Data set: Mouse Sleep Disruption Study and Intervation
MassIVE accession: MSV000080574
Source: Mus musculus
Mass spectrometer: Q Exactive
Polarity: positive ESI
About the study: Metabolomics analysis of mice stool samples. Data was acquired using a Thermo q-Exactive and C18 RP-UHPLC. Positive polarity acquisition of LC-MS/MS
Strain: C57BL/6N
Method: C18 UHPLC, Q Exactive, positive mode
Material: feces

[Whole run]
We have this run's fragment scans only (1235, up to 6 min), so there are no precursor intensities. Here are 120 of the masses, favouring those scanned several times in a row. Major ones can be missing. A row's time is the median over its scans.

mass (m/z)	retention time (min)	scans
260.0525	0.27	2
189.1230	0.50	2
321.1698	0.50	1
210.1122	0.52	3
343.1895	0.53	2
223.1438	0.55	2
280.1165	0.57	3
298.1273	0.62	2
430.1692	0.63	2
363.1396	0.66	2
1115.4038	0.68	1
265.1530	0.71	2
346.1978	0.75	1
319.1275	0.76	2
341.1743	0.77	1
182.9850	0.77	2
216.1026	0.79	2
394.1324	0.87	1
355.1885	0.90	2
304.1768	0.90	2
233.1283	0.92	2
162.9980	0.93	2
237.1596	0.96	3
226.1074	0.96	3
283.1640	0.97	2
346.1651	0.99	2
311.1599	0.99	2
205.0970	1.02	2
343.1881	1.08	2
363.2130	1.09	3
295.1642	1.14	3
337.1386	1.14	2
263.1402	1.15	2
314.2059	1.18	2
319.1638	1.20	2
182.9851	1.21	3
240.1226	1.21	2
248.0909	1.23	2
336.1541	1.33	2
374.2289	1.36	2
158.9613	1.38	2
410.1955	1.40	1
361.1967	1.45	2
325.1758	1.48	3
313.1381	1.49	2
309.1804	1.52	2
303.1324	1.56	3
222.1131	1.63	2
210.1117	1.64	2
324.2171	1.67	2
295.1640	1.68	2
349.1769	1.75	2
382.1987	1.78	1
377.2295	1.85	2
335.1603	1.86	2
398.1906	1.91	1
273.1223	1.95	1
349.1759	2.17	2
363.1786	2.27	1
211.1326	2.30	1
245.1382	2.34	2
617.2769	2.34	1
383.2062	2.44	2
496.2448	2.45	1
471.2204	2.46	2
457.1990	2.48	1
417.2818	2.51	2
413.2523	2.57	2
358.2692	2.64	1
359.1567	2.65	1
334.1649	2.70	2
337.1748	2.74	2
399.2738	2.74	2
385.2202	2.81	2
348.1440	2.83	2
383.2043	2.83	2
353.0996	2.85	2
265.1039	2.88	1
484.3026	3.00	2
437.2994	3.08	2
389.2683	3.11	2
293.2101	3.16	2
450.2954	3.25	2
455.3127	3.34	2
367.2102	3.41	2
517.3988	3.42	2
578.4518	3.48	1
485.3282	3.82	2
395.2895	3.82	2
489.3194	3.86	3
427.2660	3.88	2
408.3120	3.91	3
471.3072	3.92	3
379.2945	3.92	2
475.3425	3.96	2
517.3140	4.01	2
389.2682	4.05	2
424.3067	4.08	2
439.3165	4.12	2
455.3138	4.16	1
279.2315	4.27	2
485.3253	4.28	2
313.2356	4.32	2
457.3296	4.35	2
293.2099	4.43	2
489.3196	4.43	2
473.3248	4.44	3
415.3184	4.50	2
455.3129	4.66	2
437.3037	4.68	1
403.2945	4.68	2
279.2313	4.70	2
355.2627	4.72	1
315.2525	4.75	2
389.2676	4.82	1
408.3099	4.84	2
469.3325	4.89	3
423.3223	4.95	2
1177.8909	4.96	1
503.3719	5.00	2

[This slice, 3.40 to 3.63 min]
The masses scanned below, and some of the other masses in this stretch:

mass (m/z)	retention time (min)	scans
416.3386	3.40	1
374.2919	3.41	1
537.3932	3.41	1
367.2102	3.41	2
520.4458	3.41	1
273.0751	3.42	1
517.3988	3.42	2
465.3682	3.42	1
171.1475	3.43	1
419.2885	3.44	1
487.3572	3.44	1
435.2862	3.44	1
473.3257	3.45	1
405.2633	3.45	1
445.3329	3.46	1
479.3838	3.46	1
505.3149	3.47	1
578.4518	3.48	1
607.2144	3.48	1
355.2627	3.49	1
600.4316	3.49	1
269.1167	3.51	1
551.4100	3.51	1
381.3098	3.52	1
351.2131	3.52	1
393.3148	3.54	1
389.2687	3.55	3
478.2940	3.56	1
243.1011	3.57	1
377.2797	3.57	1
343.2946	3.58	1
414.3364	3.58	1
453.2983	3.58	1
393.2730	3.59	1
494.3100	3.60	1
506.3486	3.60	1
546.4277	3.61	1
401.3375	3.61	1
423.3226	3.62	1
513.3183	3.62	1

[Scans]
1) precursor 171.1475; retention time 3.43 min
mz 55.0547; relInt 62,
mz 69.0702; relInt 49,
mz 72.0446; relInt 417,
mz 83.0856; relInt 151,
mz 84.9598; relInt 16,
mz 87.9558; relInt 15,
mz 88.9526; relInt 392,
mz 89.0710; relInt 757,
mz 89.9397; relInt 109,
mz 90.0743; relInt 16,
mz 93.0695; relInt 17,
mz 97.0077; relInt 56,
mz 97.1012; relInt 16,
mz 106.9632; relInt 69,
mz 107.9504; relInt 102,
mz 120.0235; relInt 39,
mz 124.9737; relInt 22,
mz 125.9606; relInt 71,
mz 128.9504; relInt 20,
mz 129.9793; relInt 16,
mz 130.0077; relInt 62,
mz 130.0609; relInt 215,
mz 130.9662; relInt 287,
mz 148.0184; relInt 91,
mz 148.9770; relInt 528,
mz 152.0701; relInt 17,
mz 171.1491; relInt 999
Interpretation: C9H19N2O+; most likely C9H18N2O as [M+H]+. No structure assigned.

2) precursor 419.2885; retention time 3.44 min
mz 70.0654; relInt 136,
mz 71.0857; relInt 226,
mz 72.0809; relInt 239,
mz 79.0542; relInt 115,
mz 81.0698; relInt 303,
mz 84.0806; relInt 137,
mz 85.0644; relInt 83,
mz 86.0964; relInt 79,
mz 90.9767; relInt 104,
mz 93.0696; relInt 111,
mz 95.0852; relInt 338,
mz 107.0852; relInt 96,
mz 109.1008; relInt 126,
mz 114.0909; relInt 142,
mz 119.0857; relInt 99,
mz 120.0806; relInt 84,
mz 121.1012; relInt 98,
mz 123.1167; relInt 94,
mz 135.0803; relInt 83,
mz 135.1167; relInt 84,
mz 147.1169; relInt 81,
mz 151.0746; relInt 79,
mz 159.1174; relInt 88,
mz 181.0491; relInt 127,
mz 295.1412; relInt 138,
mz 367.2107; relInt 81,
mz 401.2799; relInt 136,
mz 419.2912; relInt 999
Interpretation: Best ion formula, uncertain: C24H39N2O4+. A better scan would help confirm this. Confidence 0.74.
Fragment ions:
- 70.0654 C4H8N+
- 71.0857 C5H11+
- 72.0809 C4H10N+
- 79.0542 C6H7+
- 81.0698 C6H9+
- 84.0806 C5H10N+
- 85.0644 C5H9O+
- 86.0964 C5H12N+
- 93.0696 C7H9+
- 95.0852 C7H11+
- 107.0852 C8H11+
- 109.1008 C8H13+
- 114.0909 C6H12NO+
- 119.0857 C9H11+
- 120.0806 C8H10N+
- 121.1012 C9H13+
- 123.1167 C9H15+
- 135.0803 C9H11O+
- 135.1167 C10H15+
- 147.1169 C11H15+
- 151.0746 C9H11O2+
- 159.1174 C12H15+
- 181.0491 C9H9O4+
- 401.2799 C24H37N2O3+ (loss of H2O)
- 419.2912 C24H39N2O4+ (precursor)

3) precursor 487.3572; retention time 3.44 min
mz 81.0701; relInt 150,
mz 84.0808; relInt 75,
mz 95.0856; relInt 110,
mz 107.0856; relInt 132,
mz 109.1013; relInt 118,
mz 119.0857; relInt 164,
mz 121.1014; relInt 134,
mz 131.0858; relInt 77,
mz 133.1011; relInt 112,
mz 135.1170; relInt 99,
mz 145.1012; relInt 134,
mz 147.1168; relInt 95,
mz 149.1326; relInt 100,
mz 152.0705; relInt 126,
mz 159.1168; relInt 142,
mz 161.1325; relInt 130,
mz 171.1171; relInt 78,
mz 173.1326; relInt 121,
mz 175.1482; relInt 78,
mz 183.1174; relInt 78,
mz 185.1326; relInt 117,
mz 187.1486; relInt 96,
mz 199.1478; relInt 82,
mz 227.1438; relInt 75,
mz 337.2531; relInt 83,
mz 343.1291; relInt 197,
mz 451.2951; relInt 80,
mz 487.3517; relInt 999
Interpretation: Small ions: 173.1326 C13H17+, 171.1171 C13H15+, 161.1325 C12H17+, 159.1168 C12H15+, 149.1326 C11H17+, 147.1168 C11H15+, 145.1012 C11H13+, 135.1170 C10H15+, 133.1011 C10H13+, 131.0858 C10H11+, 121.1014 C9H13+, 119.0857 C9H11+, 109.1013 C8H13+, 107.0856 C8H11+, 95.0856 C7H11+, 84.0808 C5H10N+, 81.0701 C6H9+.

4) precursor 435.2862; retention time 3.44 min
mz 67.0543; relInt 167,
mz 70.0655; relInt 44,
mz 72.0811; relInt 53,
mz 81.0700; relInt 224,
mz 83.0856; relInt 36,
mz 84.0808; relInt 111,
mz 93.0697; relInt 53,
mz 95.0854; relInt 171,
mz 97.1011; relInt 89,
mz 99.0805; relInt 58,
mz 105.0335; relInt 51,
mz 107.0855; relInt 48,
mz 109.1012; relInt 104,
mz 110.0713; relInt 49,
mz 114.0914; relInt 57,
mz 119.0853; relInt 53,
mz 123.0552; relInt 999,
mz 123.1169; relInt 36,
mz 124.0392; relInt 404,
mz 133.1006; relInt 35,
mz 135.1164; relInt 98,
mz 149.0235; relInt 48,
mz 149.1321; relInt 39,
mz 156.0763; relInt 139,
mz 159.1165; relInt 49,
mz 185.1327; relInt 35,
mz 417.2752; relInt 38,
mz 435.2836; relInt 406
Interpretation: Best ion formula, uncertain: C24H39N2O5+. A better scan would help confirm this. Confidence 0.65.
Fragment ions:
- 67.0543 C5H7+
- 70.0655 C4H8N+
- 72.0811 C4H10N+
- 81.0700 C6H9+
- 84.0808 C5H10N+
- 93.0697 C7H9+
- 95.0854 C7H11+
- 97.1011 C7H13+
- 99.0805 C6H11O+
- 105.0335 C7H5O+
- 107.0855 C8H11+
- 109.1012 C8H13+
- 114.0914 C6H12NO+
- 119.0853 C9H11+
- 123.0552 C6H7N2O+
- 124.0392 C6H6NO2+
- 135.1164 C10H15+
- 149.0235 C8H5O3+
- 159.1165 C12H15+
- 435.2836 C24H39N2O5+ (precursor)

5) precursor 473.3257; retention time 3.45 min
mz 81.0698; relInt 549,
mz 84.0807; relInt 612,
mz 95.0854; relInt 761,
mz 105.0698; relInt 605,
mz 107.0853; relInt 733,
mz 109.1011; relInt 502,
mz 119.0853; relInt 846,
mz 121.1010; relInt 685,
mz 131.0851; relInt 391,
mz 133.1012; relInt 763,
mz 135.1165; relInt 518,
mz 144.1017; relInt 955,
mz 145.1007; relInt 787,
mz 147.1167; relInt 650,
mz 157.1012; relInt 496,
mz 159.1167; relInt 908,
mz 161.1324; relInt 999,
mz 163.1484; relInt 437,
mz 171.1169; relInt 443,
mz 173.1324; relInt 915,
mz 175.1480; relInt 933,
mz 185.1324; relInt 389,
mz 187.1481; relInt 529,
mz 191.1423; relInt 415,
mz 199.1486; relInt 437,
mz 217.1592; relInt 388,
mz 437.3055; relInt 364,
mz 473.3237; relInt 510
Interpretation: Neutral losses: 2 H2O to 437.3055. Small ions: 173.1324 C13H17+, 171.1169 C13H15+, 163.1484 C12H19+, 161.1324 C12H17+, 159.1167 C12H15+, 157.1012 C12H13+, 147.1167 C11H15+, 145.1007 C11H13+, 135.1165 C10H15+, 133.1012 C10H13+, 131.0851 C10H11+, 121.1010 C9H13+, 119.0853 C9H11+, 109.1011 C8H13+, 107.0853 C8H11+, 105.0698 C8H9+, 95.0854 C7H11+, 84.0807 C5H10N+, 81.0698 C6H9+.

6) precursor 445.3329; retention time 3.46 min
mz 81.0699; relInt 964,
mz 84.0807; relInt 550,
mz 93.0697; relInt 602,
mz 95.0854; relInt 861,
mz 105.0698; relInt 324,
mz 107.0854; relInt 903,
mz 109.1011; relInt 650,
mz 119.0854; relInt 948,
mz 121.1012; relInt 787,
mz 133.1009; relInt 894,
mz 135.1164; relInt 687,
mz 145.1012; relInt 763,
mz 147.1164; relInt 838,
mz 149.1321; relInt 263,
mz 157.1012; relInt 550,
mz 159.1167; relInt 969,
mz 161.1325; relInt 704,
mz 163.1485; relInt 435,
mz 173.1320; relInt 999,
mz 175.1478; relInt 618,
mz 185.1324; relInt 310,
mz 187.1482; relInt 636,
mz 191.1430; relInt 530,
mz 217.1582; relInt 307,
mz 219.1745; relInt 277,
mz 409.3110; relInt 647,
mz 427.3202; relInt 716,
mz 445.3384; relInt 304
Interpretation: Neutral losses: 2 H2O to 409.3110. Small ions: 173.1320 C13H17+, 163.1485 C12H19+, 161.1325 C12H17+, 159.1167 C12H15+, 157.1012 C12H13+, 149.1321 C11H17+, 147.1164 C11H15+, 145.1012 C11H13+, 135.1164 C10H15+, 133.1009 C10H13+, 121.1012 C9H13+, 119.0854 C9H11+, 109.1011 C8H13+, 107.0854 C8H11+, 105.0698 C8H9+, 95.0854 C7H11+, 93.0697 C7H9+, 84.0807 C5H10N+, 81.0699 C6H9+.

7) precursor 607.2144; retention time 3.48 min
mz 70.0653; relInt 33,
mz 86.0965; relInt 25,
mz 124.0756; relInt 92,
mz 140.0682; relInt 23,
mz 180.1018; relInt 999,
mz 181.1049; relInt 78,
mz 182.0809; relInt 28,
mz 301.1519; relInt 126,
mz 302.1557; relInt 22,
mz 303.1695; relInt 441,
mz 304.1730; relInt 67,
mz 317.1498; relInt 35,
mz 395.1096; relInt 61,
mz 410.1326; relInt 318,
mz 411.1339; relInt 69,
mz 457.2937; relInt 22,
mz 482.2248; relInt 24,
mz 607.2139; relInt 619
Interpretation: Best ion formula, uncertain: C31H36NaO11+. A better scan would help confirm this.

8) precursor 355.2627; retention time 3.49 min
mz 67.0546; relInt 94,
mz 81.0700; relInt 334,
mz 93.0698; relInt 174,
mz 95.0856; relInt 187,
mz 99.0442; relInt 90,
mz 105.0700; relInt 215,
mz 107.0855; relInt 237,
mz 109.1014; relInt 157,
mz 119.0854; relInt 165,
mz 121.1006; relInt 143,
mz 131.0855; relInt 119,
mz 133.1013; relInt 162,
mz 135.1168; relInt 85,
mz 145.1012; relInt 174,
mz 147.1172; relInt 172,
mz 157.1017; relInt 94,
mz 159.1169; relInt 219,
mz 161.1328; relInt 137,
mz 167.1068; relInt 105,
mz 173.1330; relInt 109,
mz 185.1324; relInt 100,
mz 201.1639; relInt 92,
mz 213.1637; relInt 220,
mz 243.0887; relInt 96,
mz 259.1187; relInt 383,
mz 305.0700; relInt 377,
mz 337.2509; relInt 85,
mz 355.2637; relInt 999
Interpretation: The ion is C24H35O2+. Confidence 0.91.
Fragment ions:
- 67.0546 C5H7+
- 81.0700 C6H9+
- 93.0698 C7H9+
- 95.0856 C7H11+
- 99.0442 C5H7O2+
- 105.0700 C8H9+
- 107.0855 C8H11+
- 109.1014 C8H13+
- 119.0854 C9H11+
- 121.1006 C9H13+
- 131.0855 C10H11+
- 133.1013 C10H13+
- 135.1168 C10H15+
- 145.1012 C11H13+
- 147.1172 C11H15+
- 157.1017 C12H13+
- 159.1169 C12H15+
- 161.1328 C12H17+
- 167.1068 C10H15O2+
- 173.1330 C13H17+
- 185.1324 C14H17+
- 201.1639 C15H21+
- 213.1637 C16H21+
- 337.2509 C24H33O+ (loss of H2O)
- 355.2637 C24H35O2+ (precursor)

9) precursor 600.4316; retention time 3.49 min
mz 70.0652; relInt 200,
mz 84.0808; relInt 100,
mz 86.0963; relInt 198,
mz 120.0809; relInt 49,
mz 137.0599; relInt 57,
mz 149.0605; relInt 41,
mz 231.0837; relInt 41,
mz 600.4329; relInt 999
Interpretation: C33H59N3NaO5+; most likely C33H59N3O5 as [M+Na]+. No structure assigned. Confidence 0.84. Likely class: Steroids and steroid derivatives. Another ion of the same compound would help confirm this.
Fragment ions:
- 70.0652 C4H8N+
- 84.0808 C5H10N+
- 86.0963 C5H12N+
- 120.0809 C8H10N+
- 137.0599 C8H9O2+
- 149.0605 C9H9O2+
- 600.4329 C33H59N3NaO5+ (precursor)

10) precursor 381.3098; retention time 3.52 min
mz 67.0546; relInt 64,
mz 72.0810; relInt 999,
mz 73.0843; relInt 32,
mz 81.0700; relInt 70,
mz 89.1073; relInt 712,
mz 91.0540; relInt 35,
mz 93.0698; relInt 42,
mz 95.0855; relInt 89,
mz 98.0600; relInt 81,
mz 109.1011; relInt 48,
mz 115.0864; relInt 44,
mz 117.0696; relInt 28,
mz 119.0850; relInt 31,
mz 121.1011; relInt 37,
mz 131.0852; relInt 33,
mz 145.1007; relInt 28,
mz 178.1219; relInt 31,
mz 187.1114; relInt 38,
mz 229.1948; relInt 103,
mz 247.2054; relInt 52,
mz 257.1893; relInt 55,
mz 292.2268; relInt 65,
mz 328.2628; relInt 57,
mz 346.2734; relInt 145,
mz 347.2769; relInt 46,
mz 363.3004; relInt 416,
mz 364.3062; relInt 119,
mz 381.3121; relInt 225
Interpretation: C22H41N2O3+; most likely C22H40N2O3 as [M+H]+. No structure assigned. Confidence 0.82.
Chance of each structure for C22H40N2O3 [M+H]+:
- CCCCCC(O)C=CC1CCC(=O)C1CCCCC(=O)NCCCCN (in silico) (0.11)
- not listed (0.89)
Fragment ions:
- 67.0546 C5H7+
- 72.0810 C4H10N+
- 81.0700 C6H9+
- 89.1073 C4H13N2+
- 93.0698 C7H9+
- 95.0855 C7H11+
- 98.0600 C5H8NO+
- 109.1011 C8H13+
- 115.0864 C5H11N2O+
- 247.2054 C17H27O+
- 292.2268 C18H30NO2+ (loss of C4H11NO)
- 328.2628 C22H34NO+ (loss of 2 H2O + NH3)
- 346.2734 C22H36NO2+ (loss of H2O + NH3)
- 363.3004 C22H39N2O2+ (loss of H2O)
- 381.3121 C22H41N2O3+ (precursor)

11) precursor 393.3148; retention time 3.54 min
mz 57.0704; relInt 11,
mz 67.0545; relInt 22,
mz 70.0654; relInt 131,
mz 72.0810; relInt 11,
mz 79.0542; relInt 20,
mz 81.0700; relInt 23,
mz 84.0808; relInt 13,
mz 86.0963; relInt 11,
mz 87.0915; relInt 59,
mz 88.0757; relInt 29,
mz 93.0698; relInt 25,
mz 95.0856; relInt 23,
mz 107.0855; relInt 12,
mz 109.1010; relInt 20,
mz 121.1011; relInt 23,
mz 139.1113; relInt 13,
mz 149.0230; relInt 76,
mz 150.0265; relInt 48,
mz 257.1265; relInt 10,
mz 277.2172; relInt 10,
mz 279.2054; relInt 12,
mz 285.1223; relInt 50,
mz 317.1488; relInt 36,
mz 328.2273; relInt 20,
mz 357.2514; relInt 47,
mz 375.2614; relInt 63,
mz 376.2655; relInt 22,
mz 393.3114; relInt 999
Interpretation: Small ions: 121.1011 C9H13+, 109.1010 C8H13+, 107.0855 C8H11+, 95.0856 C7H11+, 93.0698 C7H9+, 88.0757 C4H10NO+, 87.0915 C4H11N2+, 86.0963 C5H12N+, 84.0808 C5H10N+, 81.0700 C6H9+, 79.0542 C6H7+, 72.0810 C4H10N+, 70.0654 C4H8N+, 67.0545 C5H7+, 57.0704 C4H9+.

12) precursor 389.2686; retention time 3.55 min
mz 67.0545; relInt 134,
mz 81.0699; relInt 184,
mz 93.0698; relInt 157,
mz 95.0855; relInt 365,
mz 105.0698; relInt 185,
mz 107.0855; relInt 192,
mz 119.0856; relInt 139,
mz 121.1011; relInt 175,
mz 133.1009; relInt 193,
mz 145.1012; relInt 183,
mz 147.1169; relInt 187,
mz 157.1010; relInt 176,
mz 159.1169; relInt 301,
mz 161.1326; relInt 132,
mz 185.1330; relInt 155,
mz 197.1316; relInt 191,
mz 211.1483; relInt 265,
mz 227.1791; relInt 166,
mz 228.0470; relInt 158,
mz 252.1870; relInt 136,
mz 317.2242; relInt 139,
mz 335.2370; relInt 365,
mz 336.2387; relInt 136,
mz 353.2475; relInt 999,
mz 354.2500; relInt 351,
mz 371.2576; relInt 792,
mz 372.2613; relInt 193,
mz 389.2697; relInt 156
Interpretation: The ion is C24H37O4+. Confidence 1.00. Likely class: Steroids and steroid derivatives.
Fragment ions:
- 67.0545 C5H7+
- 81.0699 C6H9+
- 93.0698 C7H9+
- 95.0855 C7H11+
- 105.0698 C8H9+
- 107.0855 C8H11+
- 119.0856 C9H11+
- 121.1011 C9H13+
- 133.1009 C10H13+
- 145.1012 C11H13+
- 147.1169 C11H15+
- 157.1010 C12H13+
- 159.1169 C12H15+
- 161.1326 C12H17+
- 185.1330 C14H17+
- 197.1316 C15H17+
- 211.1483 C16H19+
- 227.1791 C17H23+
- 252.1870 C19H24+•
- 317.2242 C24H29+
- 335.2370 C24H31O+ (loss of 3 H2O)
- 353.2475 C24H33O2+ (loss of 2 H2O)
- 371.2576 C24H35O3+ (loss of H2O)
- 389.2697 C24H37O4+ (precursor)

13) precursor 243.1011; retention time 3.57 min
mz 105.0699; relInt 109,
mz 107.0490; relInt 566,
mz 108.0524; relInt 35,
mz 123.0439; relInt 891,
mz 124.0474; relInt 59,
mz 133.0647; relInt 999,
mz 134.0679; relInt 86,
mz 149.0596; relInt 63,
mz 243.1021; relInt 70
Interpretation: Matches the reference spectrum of Equol. Formula C15H14O3, ion [M+H]+, structure Oc1ccc(C2COc3cc(O)ccc3C2)cc1.
Fragment ions:
- 105.0699 C8H9+
- 107.0490 C7H7O+ hydroxybenzyl
- 123.0439 C7H7O2+
- 133.0647 C9H9O+
- 149.0596 C9H9O2+ (piece *C1COc2cc(O)ccc2C1)
- 243.1021 C15H15O3+ (precursor)

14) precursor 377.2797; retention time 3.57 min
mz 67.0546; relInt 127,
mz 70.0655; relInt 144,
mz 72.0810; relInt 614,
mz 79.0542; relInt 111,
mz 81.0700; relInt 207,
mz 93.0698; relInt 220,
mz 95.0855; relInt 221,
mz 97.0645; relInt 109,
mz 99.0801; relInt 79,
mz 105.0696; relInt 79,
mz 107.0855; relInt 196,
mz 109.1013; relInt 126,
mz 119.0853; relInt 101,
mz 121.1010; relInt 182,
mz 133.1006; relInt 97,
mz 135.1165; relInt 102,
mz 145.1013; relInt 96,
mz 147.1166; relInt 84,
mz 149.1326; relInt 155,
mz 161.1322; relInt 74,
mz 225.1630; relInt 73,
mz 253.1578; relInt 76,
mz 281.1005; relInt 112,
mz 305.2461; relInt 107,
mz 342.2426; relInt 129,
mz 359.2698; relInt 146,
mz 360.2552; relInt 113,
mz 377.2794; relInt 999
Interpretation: Best ion formula, uncertain: C22H37N2O3+. Confidence 0.72.
Fragment ions:
- 67.0546 C5H7+
- 70.0655 C4H8N+
- 72.0810 C4H10N+
- 79.0542 C6H7+
- 81.0700 C6H9+
- 93.0698 C7H9+
- 95.0855 C7H11+
- 97.0645 C6H9O+
- 99.0801 C6H11O+
- 105.0696 C8H9+
- 107.0855 C8H11+
- 109.1013 C8H13+
- 119.0853 C9H11+
- 121.1010 C9H13+
- 133.1006 C10H13+
- 135.1165 C10H15+
- 145.1013 C11H13+
- 147.1166 C11H15+
- 149.1326 C11H17+
- 161.1322 C12H17+
- 305.2461 C20H33O2+ (loss of C2H4N2O)
- 342.2426 C22H32NO2+ (loss of H2O + NH3)
- 359.2698 C22H35N2O2+ (loss of H2O)
- 360.2552 C22H34NO3+ (loss of NH3)
- 377.2794 C22H37N2O3+ (precursor)

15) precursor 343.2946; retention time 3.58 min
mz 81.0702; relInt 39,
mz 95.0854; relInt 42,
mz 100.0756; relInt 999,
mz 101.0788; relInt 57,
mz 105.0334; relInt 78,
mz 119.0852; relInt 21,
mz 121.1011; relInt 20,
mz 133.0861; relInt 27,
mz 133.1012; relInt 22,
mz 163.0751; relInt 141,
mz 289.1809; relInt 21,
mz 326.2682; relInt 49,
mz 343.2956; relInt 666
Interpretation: The ion is C19H39N2O3+. Confidence 0.99.
Fragment ions:
- 95.0854 C7H11+
- 100.0756 C5H10NO+
- 105.0334 C7H5O+
- 163.0751 C10H11O2+
- 326.2682 C19H36NO3+ (loss of NH3)
- 343.2956 C19H39N2O3+ (precursor)

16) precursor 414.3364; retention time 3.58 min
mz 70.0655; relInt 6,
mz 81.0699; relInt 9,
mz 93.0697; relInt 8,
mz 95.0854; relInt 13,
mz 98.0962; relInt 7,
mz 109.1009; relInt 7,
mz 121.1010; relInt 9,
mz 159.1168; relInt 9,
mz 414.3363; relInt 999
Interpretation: C27H44NO2+; most likely C27H43NO2 as [M+H]+. No structure assigned. Confidence 0.89.
Chance of each structure for C27H43NO2 [M+H]+:
- Ebeiedinone, CC1CCC2C(C)C3CCC4C(CC5C4CC(=O)C4CC(O)CCC45C)C3CN2C1 (0.18)
- Petiline, CC1CCC(C(C)C2CCC3C4CC(=O)C5CC(O)CCC5(C)C4CCC23C)=NC1 (0.14)
- not listed (0.68)
Fragment ions:
- 70.0655 C4H8N+
- 81.0699 C6H9+
- 93.0697 C7H9+
- 95.0854 C7H11+
- 98.0962 C6H12N+
- 109.1009 C8H13+
- 121.1010 C9H13+
- 159.1168 C12H15+
- 414.3363 C27H44NO2+ (precursor)

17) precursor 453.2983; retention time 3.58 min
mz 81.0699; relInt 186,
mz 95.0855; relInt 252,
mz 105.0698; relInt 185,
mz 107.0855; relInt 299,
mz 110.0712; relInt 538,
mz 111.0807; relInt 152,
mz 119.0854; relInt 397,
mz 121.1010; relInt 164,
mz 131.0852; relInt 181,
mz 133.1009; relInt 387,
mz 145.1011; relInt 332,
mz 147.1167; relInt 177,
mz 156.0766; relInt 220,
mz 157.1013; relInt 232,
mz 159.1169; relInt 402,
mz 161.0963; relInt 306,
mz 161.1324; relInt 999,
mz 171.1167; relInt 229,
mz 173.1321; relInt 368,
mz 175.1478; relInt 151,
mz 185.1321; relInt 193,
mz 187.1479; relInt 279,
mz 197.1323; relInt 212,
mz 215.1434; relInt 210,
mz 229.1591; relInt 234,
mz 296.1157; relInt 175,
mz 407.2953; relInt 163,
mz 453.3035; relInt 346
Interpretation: The ion is C29H41O4+. Confidence 0.92.
Fragment ions:
- 81.0699 C6H9+
- 95.0855 C7H11+
- 105.0698 C8H9+
- 107.0855 C8H11+
- 111.0807 C7H11O+
- 119.0854 C9H11+
- 121.1010 C9H13+
- 131.0852 C10H11+
- 133.1009 C10H13+
- 145.1011 C11H13+
- 147.1167 C11H15+
- 157.1013 C12H13+
- 159.1169 C12H15+
- 161.0963 C11H13O+
- 161.1324 C12H17+
- 171.1167 C13H15+
- 173.1321 C13H17+
- 175.1478 C13H19+
- 185.1321 C14H17+
- 187.1479 C14H19+
- 197.1323 C15H17+
- 215.1434 C15H19O+
- 229.1591 C16H21O+
- 407.2953 C28H39O2+ (loss of CH2O2)
- 453.3035 C29H41O4+ (precursor)

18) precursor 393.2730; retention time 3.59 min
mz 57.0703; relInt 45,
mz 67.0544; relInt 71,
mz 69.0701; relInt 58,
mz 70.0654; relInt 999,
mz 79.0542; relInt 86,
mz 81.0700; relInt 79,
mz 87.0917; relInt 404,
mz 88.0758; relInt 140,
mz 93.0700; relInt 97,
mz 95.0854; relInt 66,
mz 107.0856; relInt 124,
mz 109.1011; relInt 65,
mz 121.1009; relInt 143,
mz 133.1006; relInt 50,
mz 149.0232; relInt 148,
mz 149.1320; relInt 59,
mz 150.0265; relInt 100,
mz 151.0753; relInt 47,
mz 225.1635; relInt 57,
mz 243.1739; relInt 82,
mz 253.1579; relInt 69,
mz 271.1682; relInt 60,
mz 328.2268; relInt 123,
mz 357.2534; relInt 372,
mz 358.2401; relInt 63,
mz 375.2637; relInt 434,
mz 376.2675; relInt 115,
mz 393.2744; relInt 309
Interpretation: C22H37N2O4+; most likely C22H36N2O4 as [M+H]+. No structure assigned. Confidence 0.84.
Fragment ions:
- 57.0703 C4H9+
- 67.0544 C5H7+
- 69.0701 C5H9+
- 70.0654 C4H8N+
- 79.0542 C6H7+
- 81.0700 C6H9+
- 87.0917 C4H11N2+
- 88.0758 C4H10NO+
- 93.0700 C7H9+
- 95.0854 C7H11+
- 107.0856 C8H11+
- 109.1011 C8H13+
- 121.1009 C9H13+
- 133.1006 C10H13+
- 149.0232 C8H5O3+
- 149.1320 C11H17+
- 151.0753 C9H11O2+
- 243.1739 C17H23O+
- 328.2268 C21H30NO2+
- 357.2534 C22H33N2O2+ (loss of 2 H2O)
- 375.2637 C22H35N2O3+ (loss of H2O)
- 393.2744 C22H37N2O4+ (precursor)

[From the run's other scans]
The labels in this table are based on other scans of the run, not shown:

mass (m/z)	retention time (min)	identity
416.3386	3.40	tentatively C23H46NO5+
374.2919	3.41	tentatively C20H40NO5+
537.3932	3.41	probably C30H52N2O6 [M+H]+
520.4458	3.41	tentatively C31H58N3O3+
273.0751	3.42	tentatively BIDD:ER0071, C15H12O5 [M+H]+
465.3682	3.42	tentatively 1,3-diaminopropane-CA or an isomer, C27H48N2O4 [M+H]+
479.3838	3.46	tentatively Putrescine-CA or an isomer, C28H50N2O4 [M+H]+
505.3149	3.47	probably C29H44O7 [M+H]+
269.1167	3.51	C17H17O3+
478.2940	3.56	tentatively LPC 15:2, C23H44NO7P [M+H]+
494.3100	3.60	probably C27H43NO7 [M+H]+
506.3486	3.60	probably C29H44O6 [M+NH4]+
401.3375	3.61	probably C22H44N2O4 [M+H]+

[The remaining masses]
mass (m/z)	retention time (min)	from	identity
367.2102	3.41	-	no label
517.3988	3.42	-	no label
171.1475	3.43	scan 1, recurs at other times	probably C9H18N2O [M+H]+ (perhaps background, or a peak's tail)
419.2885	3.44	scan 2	tentatively C24H39N2O4+
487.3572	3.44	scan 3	no label
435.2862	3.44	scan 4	tentatively C24H39N2O5+
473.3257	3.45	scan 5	no label
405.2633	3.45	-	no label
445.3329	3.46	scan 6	no label
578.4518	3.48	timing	probably [M+H]+ of the molecule that gives 600.4316 (C33H59N3O5)
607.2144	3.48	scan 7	tentatively C31H36NaO11+
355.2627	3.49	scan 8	C24H35O2+
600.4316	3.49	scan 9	probably C33H59N3O5 [M+Na]+
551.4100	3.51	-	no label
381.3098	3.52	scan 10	probably C22H40N2O3 [M+H]+
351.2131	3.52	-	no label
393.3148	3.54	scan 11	no label
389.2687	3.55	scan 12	C24H37O4+
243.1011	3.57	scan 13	putatively Equol, C15H14O3 [M+H]+
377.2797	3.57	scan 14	tentatively C22H37N2O3+
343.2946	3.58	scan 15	C19H39N2O3+
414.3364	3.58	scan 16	probably C27H43NO2 [M+H]+
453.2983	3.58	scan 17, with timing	probably [M+H-2H2O]+ of the molecule that gives 506.3486 (C29H44O6)
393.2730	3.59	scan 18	probably C22H36N2O4 [M+H]+
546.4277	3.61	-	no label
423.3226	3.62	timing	probably [M+Na]+ of the molecule that gives 401.3375 (C22H44N2O4)
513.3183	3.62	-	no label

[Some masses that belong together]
- At 3.49 min, 2 masses probably come from one molecule, C33H59N3O5: 600.4316 [M+Na]+ and 578.4518 [M+H]+.
- At 3.60 min, 2 masses probably come from one molecule, C29H44O6: 506.3486 [M+NH4]+ and 453.2983 [M+H-2H2O]+.
- At 3.61 min, 2 masses probably come from one molecule, C22H44N2O4: 401.3375 [M+H]+ and 423.3226 [M+Na]+.